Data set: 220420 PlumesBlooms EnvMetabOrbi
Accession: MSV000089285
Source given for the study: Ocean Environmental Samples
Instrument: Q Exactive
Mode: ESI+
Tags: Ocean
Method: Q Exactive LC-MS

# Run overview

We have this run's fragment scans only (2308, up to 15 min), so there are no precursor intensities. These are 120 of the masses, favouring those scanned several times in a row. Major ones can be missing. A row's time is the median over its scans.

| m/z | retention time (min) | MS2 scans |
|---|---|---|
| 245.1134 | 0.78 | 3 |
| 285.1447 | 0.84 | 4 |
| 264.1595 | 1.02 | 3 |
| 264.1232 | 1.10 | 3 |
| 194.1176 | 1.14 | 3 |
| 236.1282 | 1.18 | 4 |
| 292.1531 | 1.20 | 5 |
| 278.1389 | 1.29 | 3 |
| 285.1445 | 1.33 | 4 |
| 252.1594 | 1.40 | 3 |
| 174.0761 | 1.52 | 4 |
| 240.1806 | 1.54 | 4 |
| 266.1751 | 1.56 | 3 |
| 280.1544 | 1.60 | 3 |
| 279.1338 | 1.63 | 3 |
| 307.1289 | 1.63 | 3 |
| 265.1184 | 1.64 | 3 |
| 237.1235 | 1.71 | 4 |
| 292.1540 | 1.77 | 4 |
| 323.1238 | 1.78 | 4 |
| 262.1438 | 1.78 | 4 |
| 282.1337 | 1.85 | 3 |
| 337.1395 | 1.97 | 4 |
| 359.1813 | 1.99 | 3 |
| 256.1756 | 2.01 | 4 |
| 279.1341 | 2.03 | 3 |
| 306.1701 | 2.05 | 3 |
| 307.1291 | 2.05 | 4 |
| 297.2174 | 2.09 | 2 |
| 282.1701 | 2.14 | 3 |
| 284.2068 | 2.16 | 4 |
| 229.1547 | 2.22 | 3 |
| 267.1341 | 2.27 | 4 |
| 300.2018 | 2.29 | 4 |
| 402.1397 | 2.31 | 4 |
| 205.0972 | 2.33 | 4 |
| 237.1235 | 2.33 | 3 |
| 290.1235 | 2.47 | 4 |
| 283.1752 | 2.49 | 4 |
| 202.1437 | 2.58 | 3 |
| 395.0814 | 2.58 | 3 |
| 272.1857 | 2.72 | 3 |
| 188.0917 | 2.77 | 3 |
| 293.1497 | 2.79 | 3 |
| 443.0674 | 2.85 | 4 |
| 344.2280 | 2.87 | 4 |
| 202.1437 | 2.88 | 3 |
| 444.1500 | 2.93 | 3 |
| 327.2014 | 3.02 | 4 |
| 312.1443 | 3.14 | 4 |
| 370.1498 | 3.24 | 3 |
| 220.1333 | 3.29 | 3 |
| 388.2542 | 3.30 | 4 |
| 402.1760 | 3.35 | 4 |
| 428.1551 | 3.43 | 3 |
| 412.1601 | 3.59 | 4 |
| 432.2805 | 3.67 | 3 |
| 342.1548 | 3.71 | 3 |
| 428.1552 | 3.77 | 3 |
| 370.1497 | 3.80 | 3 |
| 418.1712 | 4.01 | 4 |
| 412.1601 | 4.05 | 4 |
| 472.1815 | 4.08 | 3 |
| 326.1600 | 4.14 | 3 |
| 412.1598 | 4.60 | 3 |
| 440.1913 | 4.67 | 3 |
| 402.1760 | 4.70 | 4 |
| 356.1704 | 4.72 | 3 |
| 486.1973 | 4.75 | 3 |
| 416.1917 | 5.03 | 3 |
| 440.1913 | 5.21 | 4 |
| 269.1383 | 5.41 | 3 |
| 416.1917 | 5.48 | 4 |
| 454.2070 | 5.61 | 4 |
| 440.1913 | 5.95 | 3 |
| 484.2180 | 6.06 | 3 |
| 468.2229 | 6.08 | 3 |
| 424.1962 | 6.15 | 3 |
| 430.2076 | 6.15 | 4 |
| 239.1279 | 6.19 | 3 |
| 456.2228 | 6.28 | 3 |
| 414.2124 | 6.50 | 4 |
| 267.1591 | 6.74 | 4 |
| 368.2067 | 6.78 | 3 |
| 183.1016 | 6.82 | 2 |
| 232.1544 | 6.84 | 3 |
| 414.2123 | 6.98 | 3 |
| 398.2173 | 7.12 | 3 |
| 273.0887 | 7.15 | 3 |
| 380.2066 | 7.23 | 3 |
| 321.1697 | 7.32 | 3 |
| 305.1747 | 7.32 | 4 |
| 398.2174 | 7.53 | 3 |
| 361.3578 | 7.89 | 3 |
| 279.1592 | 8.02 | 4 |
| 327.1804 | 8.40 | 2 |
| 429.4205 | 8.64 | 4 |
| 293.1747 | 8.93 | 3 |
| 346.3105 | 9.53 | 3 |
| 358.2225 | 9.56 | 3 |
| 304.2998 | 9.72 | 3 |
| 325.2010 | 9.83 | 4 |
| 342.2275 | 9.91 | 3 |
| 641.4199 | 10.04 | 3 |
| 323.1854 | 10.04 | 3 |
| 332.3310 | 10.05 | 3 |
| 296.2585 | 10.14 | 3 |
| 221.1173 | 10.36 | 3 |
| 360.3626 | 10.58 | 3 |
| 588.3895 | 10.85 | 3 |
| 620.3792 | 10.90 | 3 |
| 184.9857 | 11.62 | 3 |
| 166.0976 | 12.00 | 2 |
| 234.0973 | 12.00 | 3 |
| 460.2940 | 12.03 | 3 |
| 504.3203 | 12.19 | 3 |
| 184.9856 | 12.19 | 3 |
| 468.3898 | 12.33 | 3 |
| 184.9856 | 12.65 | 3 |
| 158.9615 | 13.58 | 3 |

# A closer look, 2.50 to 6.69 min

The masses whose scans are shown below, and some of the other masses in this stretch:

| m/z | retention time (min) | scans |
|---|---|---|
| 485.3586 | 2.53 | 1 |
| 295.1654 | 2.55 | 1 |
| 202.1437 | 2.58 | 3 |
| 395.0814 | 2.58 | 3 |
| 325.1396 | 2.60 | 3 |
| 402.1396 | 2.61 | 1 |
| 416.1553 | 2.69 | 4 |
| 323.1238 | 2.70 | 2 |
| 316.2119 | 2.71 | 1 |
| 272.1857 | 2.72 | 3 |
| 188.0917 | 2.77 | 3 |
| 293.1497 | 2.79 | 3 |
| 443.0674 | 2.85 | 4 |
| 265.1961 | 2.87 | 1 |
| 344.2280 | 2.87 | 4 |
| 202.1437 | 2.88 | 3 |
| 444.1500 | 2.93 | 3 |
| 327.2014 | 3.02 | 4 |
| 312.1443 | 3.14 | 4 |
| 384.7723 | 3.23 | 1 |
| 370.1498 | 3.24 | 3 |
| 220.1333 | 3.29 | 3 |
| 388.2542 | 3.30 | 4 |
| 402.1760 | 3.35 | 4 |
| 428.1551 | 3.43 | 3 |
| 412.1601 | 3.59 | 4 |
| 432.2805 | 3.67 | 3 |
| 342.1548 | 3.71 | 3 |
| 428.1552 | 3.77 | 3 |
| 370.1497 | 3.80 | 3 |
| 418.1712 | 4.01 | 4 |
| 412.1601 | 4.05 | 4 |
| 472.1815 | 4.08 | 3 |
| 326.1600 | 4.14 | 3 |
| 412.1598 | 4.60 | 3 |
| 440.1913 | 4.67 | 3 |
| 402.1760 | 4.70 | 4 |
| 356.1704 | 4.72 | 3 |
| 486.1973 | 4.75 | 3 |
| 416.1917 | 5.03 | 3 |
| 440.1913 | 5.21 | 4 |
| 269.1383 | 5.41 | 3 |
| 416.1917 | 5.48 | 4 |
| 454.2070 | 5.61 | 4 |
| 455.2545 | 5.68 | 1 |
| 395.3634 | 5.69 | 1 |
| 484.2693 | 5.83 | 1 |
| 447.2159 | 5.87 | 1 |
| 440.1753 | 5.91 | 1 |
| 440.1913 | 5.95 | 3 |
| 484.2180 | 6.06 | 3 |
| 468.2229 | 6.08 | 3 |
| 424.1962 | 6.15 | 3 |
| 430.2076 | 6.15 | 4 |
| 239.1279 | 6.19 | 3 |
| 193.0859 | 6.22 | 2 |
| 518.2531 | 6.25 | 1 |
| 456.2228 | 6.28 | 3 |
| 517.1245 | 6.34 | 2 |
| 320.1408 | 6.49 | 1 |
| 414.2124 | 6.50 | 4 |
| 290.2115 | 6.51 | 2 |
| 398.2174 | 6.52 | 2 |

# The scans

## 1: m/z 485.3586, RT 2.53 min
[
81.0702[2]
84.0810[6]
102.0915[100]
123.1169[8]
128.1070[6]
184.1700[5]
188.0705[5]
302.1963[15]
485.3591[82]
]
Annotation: Likely CC1(C)CC(OC(=O)CCC(=O)OC2CC(C)(C)N(CCO)C(C)(C)C2)CC(C)(C)N1CCO (C26H48N2O6, [M+H]+). Estimated probability 0.72. Class: Piperidines.
Annotated peaks:
- 485.3591 precursor
- 302.1963 C15H28NO5+ (*OC(=O)CCC(=O)OC1CC(C)(C)N(CCO)C(C)(C)C1)
- 188.0705 C11H10NO2+
- 184.1700 C11H22NO+ (*C1CC(C)(C)N(CCO)C(C)(C)C1)
- 128.1070 C7H14NO+
- 123.1169 C9H15+
- 102.0915 C5H12NO+
- 84.0810 C5H10N+ tetrahydropyridinium (piperidine type)
Chance of each structure for C26H48N2O6 [M+H]+:
- 72% CC1(C)CC(OC(=O)CCC(=O)OC2CC(C)(C)N(CCO)C(C)(C)C2)CC(C)(C)N1CCO
- 4% CCON1C(C)(C)CC(OC(=O)CCC(=O)OC2CC(C)(C)N(OCC)C(C)(C)C2)CC1(C)C
- 24% none of these

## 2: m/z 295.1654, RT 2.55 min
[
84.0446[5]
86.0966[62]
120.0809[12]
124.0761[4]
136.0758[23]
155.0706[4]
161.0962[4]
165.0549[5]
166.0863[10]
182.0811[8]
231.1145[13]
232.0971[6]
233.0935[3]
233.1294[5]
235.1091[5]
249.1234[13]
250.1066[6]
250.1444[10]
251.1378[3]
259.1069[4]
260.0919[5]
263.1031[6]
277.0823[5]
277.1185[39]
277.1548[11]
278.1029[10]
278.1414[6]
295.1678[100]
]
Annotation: Mass differences fit H2O to 277.1548, CH3NO to 250.1444, C2H6O to 249.1234. Fragments with one fitting formula: 166.0863 C9H12NO2+, 155.0706 C8H11O3+, 136.0758 C8H10NO+, 124.0761 C7H10NO+, 120.0809 C8H10N+, 86.0966 C5H12N+, 84.0446 C4H6NO+. No formula scored well. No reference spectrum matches.

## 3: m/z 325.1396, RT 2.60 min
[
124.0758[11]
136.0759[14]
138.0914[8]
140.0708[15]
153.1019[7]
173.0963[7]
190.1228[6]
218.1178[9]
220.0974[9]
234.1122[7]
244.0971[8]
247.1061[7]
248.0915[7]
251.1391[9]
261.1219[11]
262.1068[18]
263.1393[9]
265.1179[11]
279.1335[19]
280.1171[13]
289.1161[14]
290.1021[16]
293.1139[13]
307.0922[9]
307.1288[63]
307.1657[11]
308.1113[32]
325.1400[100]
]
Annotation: The ion is C15H21N2O6+. Estimated probability 0.99.
Annotated peaks:
- 325.1400 precursor
- 307.1288 C15H19N2O5+ loss of H2O
- 293.1139 C14H17N2O5+ loss of CH4O
- 290.1021 C15H16NO5+ loss of H2O + NH3
- 279.1335 C14H19N2O4+ loss of CH2O2
- 265.1179 C13H17N2O4+ loss of C2H4O2
- 263.1393 C14H19N2O3+ loss of CH2O3
- 262.1068 C14H16NO4+ loss of CH5NO2
- 251.1391 C13H19N2O3+ loss of C2H2O3
- 248.0915 C13H14NO4+ loss of C2H7NO2
- 244.0971 C14H14NO3+
- 234.1122 C13H16NO3+ loss of C2H5NO3
- 220.0974 C12H14NO3+
- 218.1178 C13H16NO2+
- 190.1228 C12H16NO+
- 173.0963 C12H13O+
- 153.1019 C8H13N2O+
- 140.0708 C7H10NO2+
- 138.0914 C8H12NO+
- 136.0759 C8H10NO+
- 124.0758 C7H10NO+

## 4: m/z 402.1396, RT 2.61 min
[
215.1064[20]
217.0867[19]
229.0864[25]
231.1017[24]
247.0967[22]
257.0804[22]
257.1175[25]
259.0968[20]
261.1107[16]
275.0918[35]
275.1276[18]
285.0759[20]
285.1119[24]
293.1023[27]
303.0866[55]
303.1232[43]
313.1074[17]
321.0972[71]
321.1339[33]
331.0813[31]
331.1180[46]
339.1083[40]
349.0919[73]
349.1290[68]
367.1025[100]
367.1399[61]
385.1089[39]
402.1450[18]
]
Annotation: Likely formula C17H20O10 ([M+NH4]+, ion C17H24NO10+). Estimated probability 0.96.
Annotated peaks:
- 367.1025 C17H19O9+ loss of H2O + NH3
- 349.0919 C17H17O8+ loss of 2 H2O + NH3
- 339.1083 C16H19O8+ loss of CH5NO2
- 331.0813 C17H15O7+
- 321.0972 C16H17O7+
- 303.0866 C16H15O6+
- 293.1023 C15H17O6+
- 285.0759 C16H13O5+
- 275.1276 C16H19O4+
- 275.0918 C15H15O5+
- 259.0968 C15H15O4+
- 257.1175 C16H17O3+
- 257.0804 C15H13O4+
- 247.0967 C14H15O4+
- 231.1017 C14H15O3+
- 229.0864 C14H13O3+
- 217.0867 C13H13O3+
- 215.1064 C14H15O2+

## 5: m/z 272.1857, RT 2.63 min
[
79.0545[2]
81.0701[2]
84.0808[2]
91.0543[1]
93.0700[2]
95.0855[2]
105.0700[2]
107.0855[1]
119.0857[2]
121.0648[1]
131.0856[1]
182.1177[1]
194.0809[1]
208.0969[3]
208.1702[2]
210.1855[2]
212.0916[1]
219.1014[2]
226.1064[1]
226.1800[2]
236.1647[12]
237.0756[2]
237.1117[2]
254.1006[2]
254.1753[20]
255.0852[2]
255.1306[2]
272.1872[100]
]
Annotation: The ion is C14H26NO4+. Estimated probability 0.99.
Annotated peaks:
- 272.1872 precursor
- 254.1753 C14H24NO3+ loss of H2O
- 236.1647 C14H22NO2+ loss of 2 H2O
- 226.1800 C13H24NO2+ loss of CH2O2
- 210.1855 C13H24NO+ loss of CH2O3
- 208.1702 C13H22NO+ loss of CH2O2 + H2O
- 182.1177 C10H16NO2+ loss of C4H10O2
- 131.0856 C10H11+
- 121.0648 C8H9O+
- 119.0857 C9H11+
- 107.0855 C8H11+
- 105.0700 C8H9+
- 95.0855 C7H11+
- 93.0700 C7H9+
- 91.0543 C7H7+
- 84.0808 C5H10N+
- 81.0701 C6H9+
- 79.0545 C6H7+

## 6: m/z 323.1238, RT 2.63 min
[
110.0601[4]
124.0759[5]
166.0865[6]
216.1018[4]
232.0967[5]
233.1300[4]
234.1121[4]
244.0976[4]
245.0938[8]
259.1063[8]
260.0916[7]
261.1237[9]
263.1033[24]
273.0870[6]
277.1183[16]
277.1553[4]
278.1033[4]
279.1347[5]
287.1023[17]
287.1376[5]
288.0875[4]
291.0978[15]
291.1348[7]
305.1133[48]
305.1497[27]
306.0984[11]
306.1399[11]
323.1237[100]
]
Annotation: The ion is C15H19N2O6+. Estimated probability 0.99.
Annotated peaks:
- 323.1237 precursor
- 306.0984 C15H16NO6+ loss of NH3
- 305.1133 C15H17N2O5+ loss of H2O
- 291.0978 C14H15N2O5+ loss of CH4O
- 288.0875 C15H14NO5+ loss of H2O + NH3
- 287.1023 C15H15N2O4+ loss of 2 H2O
- 279.1347 C14H19N2O4+ loss of CO2
- 278.1033 C14H16NO5+ loss of CH3NO
- 277.1183 C14H17N2O4+ loss of CH2O2
- 273.0870 C14H13N2O4+
- 263.1033 C13H15N2O4+ loss of C2H4O2
- 261.1237 C14H17N2O3+ loss of CH2O3
- 260.0916 C14H14NO4+ loss of CH5NO2
- 244.0976 C14H14NO3+ loss of CH5NO3
- 234.1121 C13H16NO3+ loss of C2H3NO3
- 232.0967 C13H14NO3+ loss of C2H5NO3
- 216.1018 C13H14NO2+
- 166.0865 C9H12NO2+
- 124.0759 C7H10NO+
- 110.0601 C6H8NO+

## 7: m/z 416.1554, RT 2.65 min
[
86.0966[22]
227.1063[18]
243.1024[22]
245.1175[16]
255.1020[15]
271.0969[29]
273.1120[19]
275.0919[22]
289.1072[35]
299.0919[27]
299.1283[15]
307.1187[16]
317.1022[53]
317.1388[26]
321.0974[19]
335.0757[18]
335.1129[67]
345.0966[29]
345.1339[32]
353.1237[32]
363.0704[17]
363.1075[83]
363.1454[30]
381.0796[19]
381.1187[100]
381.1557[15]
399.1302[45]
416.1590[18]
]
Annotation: The ion is C18H26NO10+. Estimated probability 1.00.
Annotated peaks:
- 416.1590 precursor
- 381.1187 C18H21O9+ loss of H2O + NH3
- 363.1075 C18H19O8+ loss of 2 H2O + NH3
- 353.1237 C17H21O8+ loss of CH5NO2
- 345.0966 C18H17O7+
- 335.1129 C17H19O7+
- 335.0757 C16H15O8+
- 321.0974 C16H17O7+
- 317.1022 C17H17O6+
- 307.1187 C16H19O6+
- 299.0919 C17H15O5+
- 289.1072 C16H17O5+
- 275.0919 C15H15O5+
- 273.1120 C16H17O4+
- 271.0969 C16H15O4+
- 255.1020 C16H15O3+
- 245.1175 C15H17O3+
- 243.1024 C15H15O3+
- 227.1063 C15H15O2+

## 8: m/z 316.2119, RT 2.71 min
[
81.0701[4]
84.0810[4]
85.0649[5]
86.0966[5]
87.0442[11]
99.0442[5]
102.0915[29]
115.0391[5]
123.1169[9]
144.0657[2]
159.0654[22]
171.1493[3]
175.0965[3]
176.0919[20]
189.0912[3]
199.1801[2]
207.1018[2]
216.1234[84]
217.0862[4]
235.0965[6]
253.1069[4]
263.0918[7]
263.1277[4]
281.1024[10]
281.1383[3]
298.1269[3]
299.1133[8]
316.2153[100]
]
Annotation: Ranked ion formulas (unconfirmed): C16H30NO5+, score 0.58. Top candidate: [M+H]+ of C16H29NO5. If C16H30NO5+: fragments: 216.1234 C10H18NO4+, 176.0919 C7H14NO4+, 159.0654 C7H11O4+, 123.1169 C9H15+, 115.0391 C5H7O3+, 102.0915 C5H12NO+, 99.0442 C5H7O2+, 87.0442 C4H7O2+, 86.0966 C5H12N+, 85.0649 C5H9O+, 84.0810 C5H10N+, 81.0701 C6H9+. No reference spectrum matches.

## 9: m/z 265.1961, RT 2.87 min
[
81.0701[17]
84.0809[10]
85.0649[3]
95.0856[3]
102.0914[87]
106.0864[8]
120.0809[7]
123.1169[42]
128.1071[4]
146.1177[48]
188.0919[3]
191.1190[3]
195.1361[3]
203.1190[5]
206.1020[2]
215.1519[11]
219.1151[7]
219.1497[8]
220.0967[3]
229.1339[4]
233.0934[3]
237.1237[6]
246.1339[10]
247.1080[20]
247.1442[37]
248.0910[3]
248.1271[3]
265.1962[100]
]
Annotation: Fragments with one fitting formula: 146.1177 C7H16NO2+, 106.0864 C4H12NO2+, 102.0914 C5H12NO+, 81.0701 C6H9+. No formula scored well. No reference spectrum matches.

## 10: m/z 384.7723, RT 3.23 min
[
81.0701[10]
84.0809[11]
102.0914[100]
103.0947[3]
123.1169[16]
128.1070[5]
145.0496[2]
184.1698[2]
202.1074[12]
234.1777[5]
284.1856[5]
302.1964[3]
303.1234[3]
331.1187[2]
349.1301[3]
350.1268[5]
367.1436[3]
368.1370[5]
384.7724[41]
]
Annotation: Fragments with one fitting formula: 123.1169 C9H15+, 102.0914 C5H12NO+, 84.0809 C5H10N+, 81.0701 C6H9+. No formula scored well. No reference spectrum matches.

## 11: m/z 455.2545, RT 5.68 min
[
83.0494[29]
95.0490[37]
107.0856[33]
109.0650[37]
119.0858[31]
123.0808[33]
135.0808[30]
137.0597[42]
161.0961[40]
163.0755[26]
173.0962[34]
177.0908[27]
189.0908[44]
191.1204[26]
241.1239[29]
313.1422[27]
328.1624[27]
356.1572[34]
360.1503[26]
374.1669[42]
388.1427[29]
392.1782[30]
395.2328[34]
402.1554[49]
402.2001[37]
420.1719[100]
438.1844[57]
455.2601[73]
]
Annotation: Mass differences fit C2H4O2 to 395.2328. Fragments with one fitting formula: 137.0597 C8H9O2+, 135.0808 C9H11O+, 123.0808 C8H11O+, 119.0858 C9H11+, 109.0650 C7H9O+, 107.0856 C8H11+, 95.0490 C6H7O+, 83.0494 C5H7O+. No formula scored well. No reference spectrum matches.

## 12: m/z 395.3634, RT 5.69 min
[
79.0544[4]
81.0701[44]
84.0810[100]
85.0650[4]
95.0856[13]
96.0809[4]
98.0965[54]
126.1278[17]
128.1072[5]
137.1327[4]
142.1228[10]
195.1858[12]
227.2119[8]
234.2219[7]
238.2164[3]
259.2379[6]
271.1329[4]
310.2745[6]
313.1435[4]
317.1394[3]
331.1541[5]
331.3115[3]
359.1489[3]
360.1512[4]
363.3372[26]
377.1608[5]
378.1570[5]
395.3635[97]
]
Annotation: Likely formula C24H46N2O2 ([M+H]+, ion C24H47N2O2+). Estimated probability 0.90.
Annotated peaks:
- 395.3635 precursor
- 363.3372 C23H43N2O+ loss of CH4O
- 310.2745 C19H36NO2+ loss of C5H11N
- 259.2379 C14H31N2O2+
- 234.2219 C16H28N+
- 227.2119 C13H27N2O+
- 195.1858 C12H23N2+
- 142.1228 C8H16NO+
- 128.1072 C7H14NO+
- 126.1278 C8H16N+
- 98.0965 C6H12N+
- 95.0856 C7H11+
- 84.0810 C5H10N+
- 81.0701 C6H9+
- 79.0544 C6H7+

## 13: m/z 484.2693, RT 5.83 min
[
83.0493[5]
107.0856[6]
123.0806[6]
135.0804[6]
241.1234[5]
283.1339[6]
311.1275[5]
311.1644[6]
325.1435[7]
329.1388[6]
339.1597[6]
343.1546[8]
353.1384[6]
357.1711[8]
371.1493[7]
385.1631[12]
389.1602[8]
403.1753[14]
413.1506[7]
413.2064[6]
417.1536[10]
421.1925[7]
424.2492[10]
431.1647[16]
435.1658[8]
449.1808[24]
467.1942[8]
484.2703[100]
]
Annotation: Mass differences fit C2H4O2 to 424.2492. Fragments with one fitting formula: 135.0804 C9H11O+, 123.0806 C8H11O+, 107.0856 C8H11+, 83.0493 C5H7O+. No formula scored well. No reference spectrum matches.

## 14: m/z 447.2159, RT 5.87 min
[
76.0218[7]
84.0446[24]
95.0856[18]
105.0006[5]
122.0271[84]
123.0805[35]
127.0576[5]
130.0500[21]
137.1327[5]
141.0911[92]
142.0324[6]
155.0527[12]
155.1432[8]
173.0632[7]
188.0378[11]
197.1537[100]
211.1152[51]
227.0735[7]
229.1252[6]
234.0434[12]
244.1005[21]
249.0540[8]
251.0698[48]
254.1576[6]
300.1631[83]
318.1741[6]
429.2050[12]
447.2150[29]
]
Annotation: Tentative composition C20H35N2O7S+. Estimated probability 0.79. Class: Carboxylic acids and derivatives.
Annotated peaks:
- 447.2150 precursor
- 429.2050 C20H33N2O6S+ loss of H2O
- 318.1741 C15H28NO4S+
- 300.1631 C15H26NO3S+
- 254.1576 C14H24NOS+
- 251.0698 C8H15N2O5S+
- 249.0540 C8H13N2O5S+
- 244.1005 C11H18NO3S+
- 234.0434 C8H12NO5S+
- 229.1252 C12H21O2S+
- 227.0735 C11H15O3S+
- 211.1152 C12H19OS+
- 197.1537 C12H21O2+
- 188.0378 C7H10NO3S+
- 173.0632 C8H13O2S+
- 155.1432 C10H19O+
- 155.0527 C8H11OS+
- 142.0324 C6H8NOS+
- 141.0911 C8H13O2+
- 137.1327 C10H17+
- 130.0500 C5H8NO3+
- 127.0576 C7H11S+
- 123.0805 C8H11O+
- 122.0271 C3H8NO2S+
- 105.0006 C3H5O2S+
- 95.0856 C7H11+
- 84.0446 C4H6NO+
- 76.0218 C2H6NS+

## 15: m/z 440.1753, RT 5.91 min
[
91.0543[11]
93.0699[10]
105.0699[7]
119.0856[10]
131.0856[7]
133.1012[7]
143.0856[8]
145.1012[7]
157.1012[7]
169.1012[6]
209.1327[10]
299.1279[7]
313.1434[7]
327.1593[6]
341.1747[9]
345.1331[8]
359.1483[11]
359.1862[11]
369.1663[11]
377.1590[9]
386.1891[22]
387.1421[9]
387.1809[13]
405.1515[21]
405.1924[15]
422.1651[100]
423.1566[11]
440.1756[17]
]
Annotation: Mass differences fit H2O to 422.1651. Fragments with one fitting formula: 169.1012 C13H13+, 157.1012 C12H13+, 145.1012 C11H13+, 143.0856 C11H11+, 133.1012 C10H13+, 131.0856 C10H11+, 119.0856 C9H11+, 105.0699 C8H9+, 93.0699 C7H9+, 91.0543 C7H7+. No formula scored well. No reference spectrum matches.

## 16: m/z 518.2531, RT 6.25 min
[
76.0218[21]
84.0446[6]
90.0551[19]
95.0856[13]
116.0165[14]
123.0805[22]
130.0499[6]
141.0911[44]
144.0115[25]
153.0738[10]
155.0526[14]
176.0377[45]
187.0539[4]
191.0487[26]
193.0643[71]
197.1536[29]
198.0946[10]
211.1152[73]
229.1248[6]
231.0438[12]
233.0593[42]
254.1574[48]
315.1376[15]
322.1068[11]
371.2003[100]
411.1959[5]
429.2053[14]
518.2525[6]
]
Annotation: Ranked ion formulas (unconfirmed): C23H40N3O8S+, score 0.69. Top candidate: [M+H]+ of C23H39N3O8S. If C23H40N3O8S+: fragments: 429.2053 C20H33N2O6S+, 411.1959 C20H31N2O5S+, 371.2003 C18H31N2O4S+, 322.1068 C11H20N3O6S+, 315.1376 C14H23N2O4S+, 254.1574 C14H24NOS+, 211.1152 C12H19OS+, 198.0946 C10H16NOS+, 197.1536 C12H21O2+, 176.0377 C6H10NO3S+, 155.0526 C8H11OS+, 153.0738 C9H13S+, 144.0115 C5H6NO2S+, 141.0911 C8H13O2+, 130.0499 C5H8NO3+, 123.0805 C8H11O+, 116.0165 C4H6NOS+, 95.0856 C7H11+, 90.0551 C3H8NO2+, 84.0446 C4H6NO+, 76.0218 C2H6NS+. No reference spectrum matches.

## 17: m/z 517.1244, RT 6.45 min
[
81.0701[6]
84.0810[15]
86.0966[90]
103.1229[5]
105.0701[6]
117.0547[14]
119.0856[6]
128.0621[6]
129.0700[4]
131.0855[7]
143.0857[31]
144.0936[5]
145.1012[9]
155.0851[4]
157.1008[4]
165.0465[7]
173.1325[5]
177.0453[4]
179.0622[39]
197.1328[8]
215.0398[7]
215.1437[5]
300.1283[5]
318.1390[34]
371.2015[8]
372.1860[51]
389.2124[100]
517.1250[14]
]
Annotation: Fragments with one fitting formula: 173.1325 C13H17+, 145.1012 C11H13+, 143.0857 C11H11+, 131.0855 C10H11+, 119.0856 C9H11+, 117.0547 C5H9O3+, 105.0701 C8H9+, 86.0966 C5H12N+, 84.0810 C5H10N+, 81.0701 C6H9+. No formula scored well. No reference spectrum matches.

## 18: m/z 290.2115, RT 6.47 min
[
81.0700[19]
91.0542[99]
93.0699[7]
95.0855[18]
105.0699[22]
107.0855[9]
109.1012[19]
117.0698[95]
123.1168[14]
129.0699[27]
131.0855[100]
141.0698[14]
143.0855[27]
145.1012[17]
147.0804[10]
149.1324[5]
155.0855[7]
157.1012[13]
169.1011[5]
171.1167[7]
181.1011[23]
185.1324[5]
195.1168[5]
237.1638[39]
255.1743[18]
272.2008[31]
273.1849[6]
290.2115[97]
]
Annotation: The ion is C18H28NO2+. Estimated probability 0.99.
Annotated peaks:
- 290.2115 precursor
- 273.1849 C18H25O2+ loss of NH3
- 272.2008 C18H26NO+ loss of H2O
- 255.1743 C18H23O+ loss of H2O + NH3
- 237.1638 C18H21+ loss of 2 H2O + NH3
- 195.1168 C15H15+
- 185.1324 C14H17+
- 171.1167 C13H15+
- 157.1012 C12H13+
- 155.0855 C12H11+
- 149.1324 C11H17+
- 147.0804 C10H11O+
- 145.1012 C11H13+
- 143.0855 C11H11+
- 141.0698 C11H9+
- 131.0855 C10H11+
- 129.0699 C10H9+
- 123.1168 C9H15+
- 117.0698 C9H9+
- 109.1012 C8H13+
- 107.0855 C8H11+
- 105.0699 C8H9+
- 95.0855 C7H11+
- 93.0699 C7H9+
- 91.0542 C7H7+
- 81.0700 C6H9+

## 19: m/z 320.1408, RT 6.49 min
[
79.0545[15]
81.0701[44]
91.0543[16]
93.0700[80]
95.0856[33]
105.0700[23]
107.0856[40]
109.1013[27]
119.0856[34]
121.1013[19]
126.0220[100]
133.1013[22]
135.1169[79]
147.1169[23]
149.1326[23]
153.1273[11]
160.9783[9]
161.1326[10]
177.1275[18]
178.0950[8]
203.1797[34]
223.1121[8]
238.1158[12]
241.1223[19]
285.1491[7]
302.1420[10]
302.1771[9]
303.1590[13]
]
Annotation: Fragments with one fitting formula: 161.1326 C12H17+, 153.1273 C10H17O+, 149.1326 C11H17+, 147.1169 C11H15+, 135.1169 C10H15+, 133.1013 C10H13+, 121.1013 C9H13+, 119.0856 C9H11+, 109.1013 C8H13+, 107.0856 C8H11+, 105.0700 C8H9+, 95.0856 C7H11+, 93.0700 C7H9+, 91.0543 C7H7+, 81.0701 C6H9+, 79.0545 C6H7+. No formula scored well. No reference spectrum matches.

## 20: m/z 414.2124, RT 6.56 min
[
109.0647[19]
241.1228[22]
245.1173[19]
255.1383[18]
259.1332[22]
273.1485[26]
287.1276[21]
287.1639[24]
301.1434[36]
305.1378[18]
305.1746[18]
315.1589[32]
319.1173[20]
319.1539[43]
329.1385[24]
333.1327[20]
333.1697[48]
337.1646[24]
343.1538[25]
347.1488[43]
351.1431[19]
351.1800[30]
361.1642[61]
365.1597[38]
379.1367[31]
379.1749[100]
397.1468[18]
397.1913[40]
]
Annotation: Likely formula C20H28O8 ([M+NH4]+, ion C20H32NO8+). Estimated probability 0.97.
Annotated peaks:
- 379.1749 C20H27O7+ loss of H2O + NH3
- 365.1597 C19H25O7+
- 361.1642 C20H25O6+ loss of 2 H2O + NH3
- 351.1800 C19H27O6+ loss of CH5NO2
- 351.1431 C18H23O7+
- 347.1488 C19H23O6+
- 343.1538 C20H23O5+
- 337.1646 C18H25O6+ loss of C2H7NO2
- 333.1697 C19H25O5+
- 333.1327 C18H21O6+
- 329.1385 C19H21O5+
- 319.1539 C18H23O5+
- 319.1173 C17H19O6+
- 315.1589 C19H23O4+
- 305.1746 C18H25O4+
- 305.1378 C17H21O5+
- 301.1434 C18H21O4+
- 287.1639 C18H23O3+
- 287.1276 C17H19O4+
- 273.1485 C17H21O3+
- 255.1383 C17H19O2+
- 109.0647 C7H9O+

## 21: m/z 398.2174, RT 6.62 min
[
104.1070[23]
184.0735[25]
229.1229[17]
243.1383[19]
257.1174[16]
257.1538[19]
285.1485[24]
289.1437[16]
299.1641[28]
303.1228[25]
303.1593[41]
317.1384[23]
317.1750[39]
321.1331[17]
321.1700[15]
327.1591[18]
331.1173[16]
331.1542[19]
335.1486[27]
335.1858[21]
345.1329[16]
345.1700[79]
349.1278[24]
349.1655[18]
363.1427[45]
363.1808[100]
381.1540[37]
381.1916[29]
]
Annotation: The ion is C20H32NO7+. Estimated probability 1.00.
Annotated peaks:
- 381.1916 C20H29O7+ loss of NH3
- 363.1808 C20H27O6+ loss of H2O + NH3
- 349.1655 C19H25O6+
- 345.1700 C20H25O5+ loss of 2 H2O + NH3
- 335.1858 C19H27O5+ loss of CH5NO2
- 335.1486 C18H23O6+
- 331.1542 C19H23O5+
- 327.1591 C20H23O4+
- 321.1700 C18H25O5+ loss of C2H7NO2
- 321.1331 C17H21O6+
- 317.1750 C19H25O4+
- 317.1384 C18H21O5+
- 303.1593 C18H23O4+
- 303.1228 C17H19O5+
- 299.1641 C19H23O3+
- 289.1437 C17H21O4+
- 285.1485 C18H21O3+
- 257.1538 C17H21O2+

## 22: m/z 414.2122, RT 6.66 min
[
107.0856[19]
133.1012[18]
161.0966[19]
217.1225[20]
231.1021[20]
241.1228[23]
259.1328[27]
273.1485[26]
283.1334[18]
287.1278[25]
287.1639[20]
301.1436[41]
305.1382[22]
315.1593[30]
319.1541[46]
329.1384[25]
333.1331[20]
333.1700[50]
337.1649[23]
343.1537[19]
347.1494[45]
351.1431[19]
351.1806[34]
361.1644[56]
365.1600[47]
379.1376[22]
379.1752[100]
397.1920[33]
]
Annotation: Likely formula C20H28O8 ([M+NH4]+, ion C20H32NO8+). Estimated probability 0.97.
Annotated peaks:
- 379.1752 C20H27O7+ loss of H2O + NH3
- 365.1600 C19H25O7+
- 361.1644 C20H25O6+ loss of 2 H2O + NH3
- 351.1806 C19H27O6+ loss of CH5NO2
- 351.1431 C18H23O7+
- 347.1494 C19H23O6+
- 343.1537 C20H23O5+
- 337.1649 C18H25O6+ loss of C2H7NO2
- 333.1700 C19H25O5+
- 333.1331 C18H21O6+
- 329.1384 C19H21O5+
- 319.1541 C18H23O5+
- 315.1593 C19H23O4+
- 305.1382 C17H21O5+
- 301.1436 C18H21O4+
- 287.1639 C18H23O3+
- 287.1278 C17H19O4+
- 283.1334 C18H19O3+
- 273.1485 C17H21O3+
- 217.1225 C14H17O2+
- 161.0966 C11H13O+
- 133.1012 C10H13+
- 107.0856 C8H11+

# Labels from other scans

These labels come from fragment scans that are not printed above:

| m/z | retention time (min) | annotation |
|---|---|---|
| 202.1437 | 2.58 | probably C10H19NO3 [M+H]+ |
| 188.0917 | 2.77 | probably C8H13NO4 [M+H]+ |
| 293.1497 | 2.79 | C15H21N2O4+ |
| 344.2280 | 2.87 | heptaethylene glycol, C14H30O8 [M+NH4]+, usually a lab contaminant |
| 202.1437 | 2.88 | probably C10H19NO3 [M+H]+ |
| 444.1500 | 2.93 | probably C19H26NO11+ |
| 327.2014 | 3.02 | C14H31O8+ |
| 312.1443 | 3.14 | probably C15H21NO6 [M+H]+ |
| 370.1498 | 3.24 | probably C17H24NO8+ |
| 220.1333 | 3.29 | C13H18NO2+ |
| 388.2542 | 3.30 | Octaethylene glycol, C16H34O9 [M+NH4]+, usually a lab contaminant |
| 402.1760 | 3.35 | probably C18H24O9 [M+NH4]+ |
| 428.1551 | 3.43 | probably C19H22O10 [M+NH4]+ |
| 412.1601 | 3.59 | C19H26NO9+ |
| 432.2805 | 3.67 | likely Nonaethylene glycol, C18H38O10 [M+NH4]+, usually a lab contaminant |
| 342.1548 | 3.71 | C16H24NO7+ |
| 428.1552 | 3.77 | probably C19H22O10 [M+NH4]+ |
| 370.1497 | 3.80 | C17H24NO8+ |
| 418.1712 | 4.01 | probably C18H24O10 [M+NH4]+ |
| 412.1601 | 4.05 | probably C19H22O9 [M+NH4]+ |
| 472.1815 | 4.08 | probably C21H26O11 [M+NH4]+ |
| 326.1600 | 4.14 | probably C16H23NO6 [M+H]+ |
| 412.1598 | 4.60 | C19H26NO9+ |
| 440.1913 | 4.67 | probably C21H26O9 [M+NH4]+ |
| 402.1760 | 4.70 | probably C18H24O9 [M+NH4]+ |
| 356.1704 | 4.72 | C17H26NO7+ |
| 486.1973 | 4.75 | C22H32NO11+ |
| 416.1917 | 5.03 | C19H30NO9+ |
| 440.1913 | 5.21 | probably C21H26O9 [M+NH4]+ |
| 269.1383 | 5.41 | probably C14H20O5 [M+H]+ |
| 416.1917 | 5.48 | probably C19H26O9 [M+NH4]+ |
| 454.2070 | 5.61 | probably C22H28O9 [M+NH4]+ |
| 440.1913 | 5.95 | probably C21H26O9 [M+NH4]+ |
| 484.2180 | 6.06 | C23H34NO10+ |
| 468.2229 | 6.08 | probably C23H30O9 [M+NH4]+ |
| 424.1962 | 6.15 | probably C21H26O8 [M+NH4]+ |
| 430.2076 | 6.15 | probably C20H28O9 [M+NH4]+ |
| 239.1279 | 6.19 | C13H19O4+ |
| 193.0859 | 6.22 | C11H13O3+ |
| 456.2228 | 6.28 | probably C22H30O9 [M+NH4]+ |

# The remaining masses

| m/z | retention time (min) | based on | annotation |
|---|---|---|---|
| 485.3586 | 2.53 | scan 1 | likely CC1(C)CC(OC(=O)CCC(=O)OC2CC(C)(C)N(CCO)C(C)(C)C2)CC(C)(C)N1CCO, C26H48N2O6 [M+H]+, usually a lab contaminant |
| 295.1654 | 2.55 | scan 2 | no label |
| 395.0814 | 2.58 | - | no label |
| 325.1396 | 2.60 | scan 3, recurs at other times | C15H21N2O6+ (perhaps background, or a peak's tail) |
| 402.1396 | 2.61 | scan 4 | probably C17H20O10 [M+NH4]+ |
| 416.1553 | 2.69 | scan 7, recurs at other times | C18H26NO10+ (perhaps background, or a peak's tail) |
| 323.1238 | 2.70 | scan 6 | C15H19N2O6+ |
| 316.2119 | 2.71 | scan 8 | no label |
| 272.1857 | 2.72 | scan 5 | C14H26NO4+ |
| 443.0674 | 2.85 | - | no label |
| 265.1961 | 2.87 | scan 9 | no label |
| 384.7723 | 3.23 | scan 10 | no label |
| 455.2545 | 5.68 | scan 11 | no label |
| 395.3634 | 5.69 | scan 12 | probably C24H46N2O2 [M+H]+ |
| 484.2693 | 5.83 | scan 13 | no label |
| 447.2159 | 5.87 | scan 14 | tentatively C20H35N2O7S+ |
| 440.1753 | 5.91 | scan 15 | no label |
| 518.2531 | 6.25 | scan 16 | no label |
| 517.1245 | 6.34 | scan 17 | no label |
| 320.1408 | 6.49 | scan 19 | no label |
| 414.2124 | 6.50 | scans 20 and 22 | probably C20H28O8 [M+NH4]+ |
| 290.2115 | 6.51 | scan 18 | C18H28NO2+ |
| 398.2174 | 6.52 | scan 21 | C20H32NO7+ |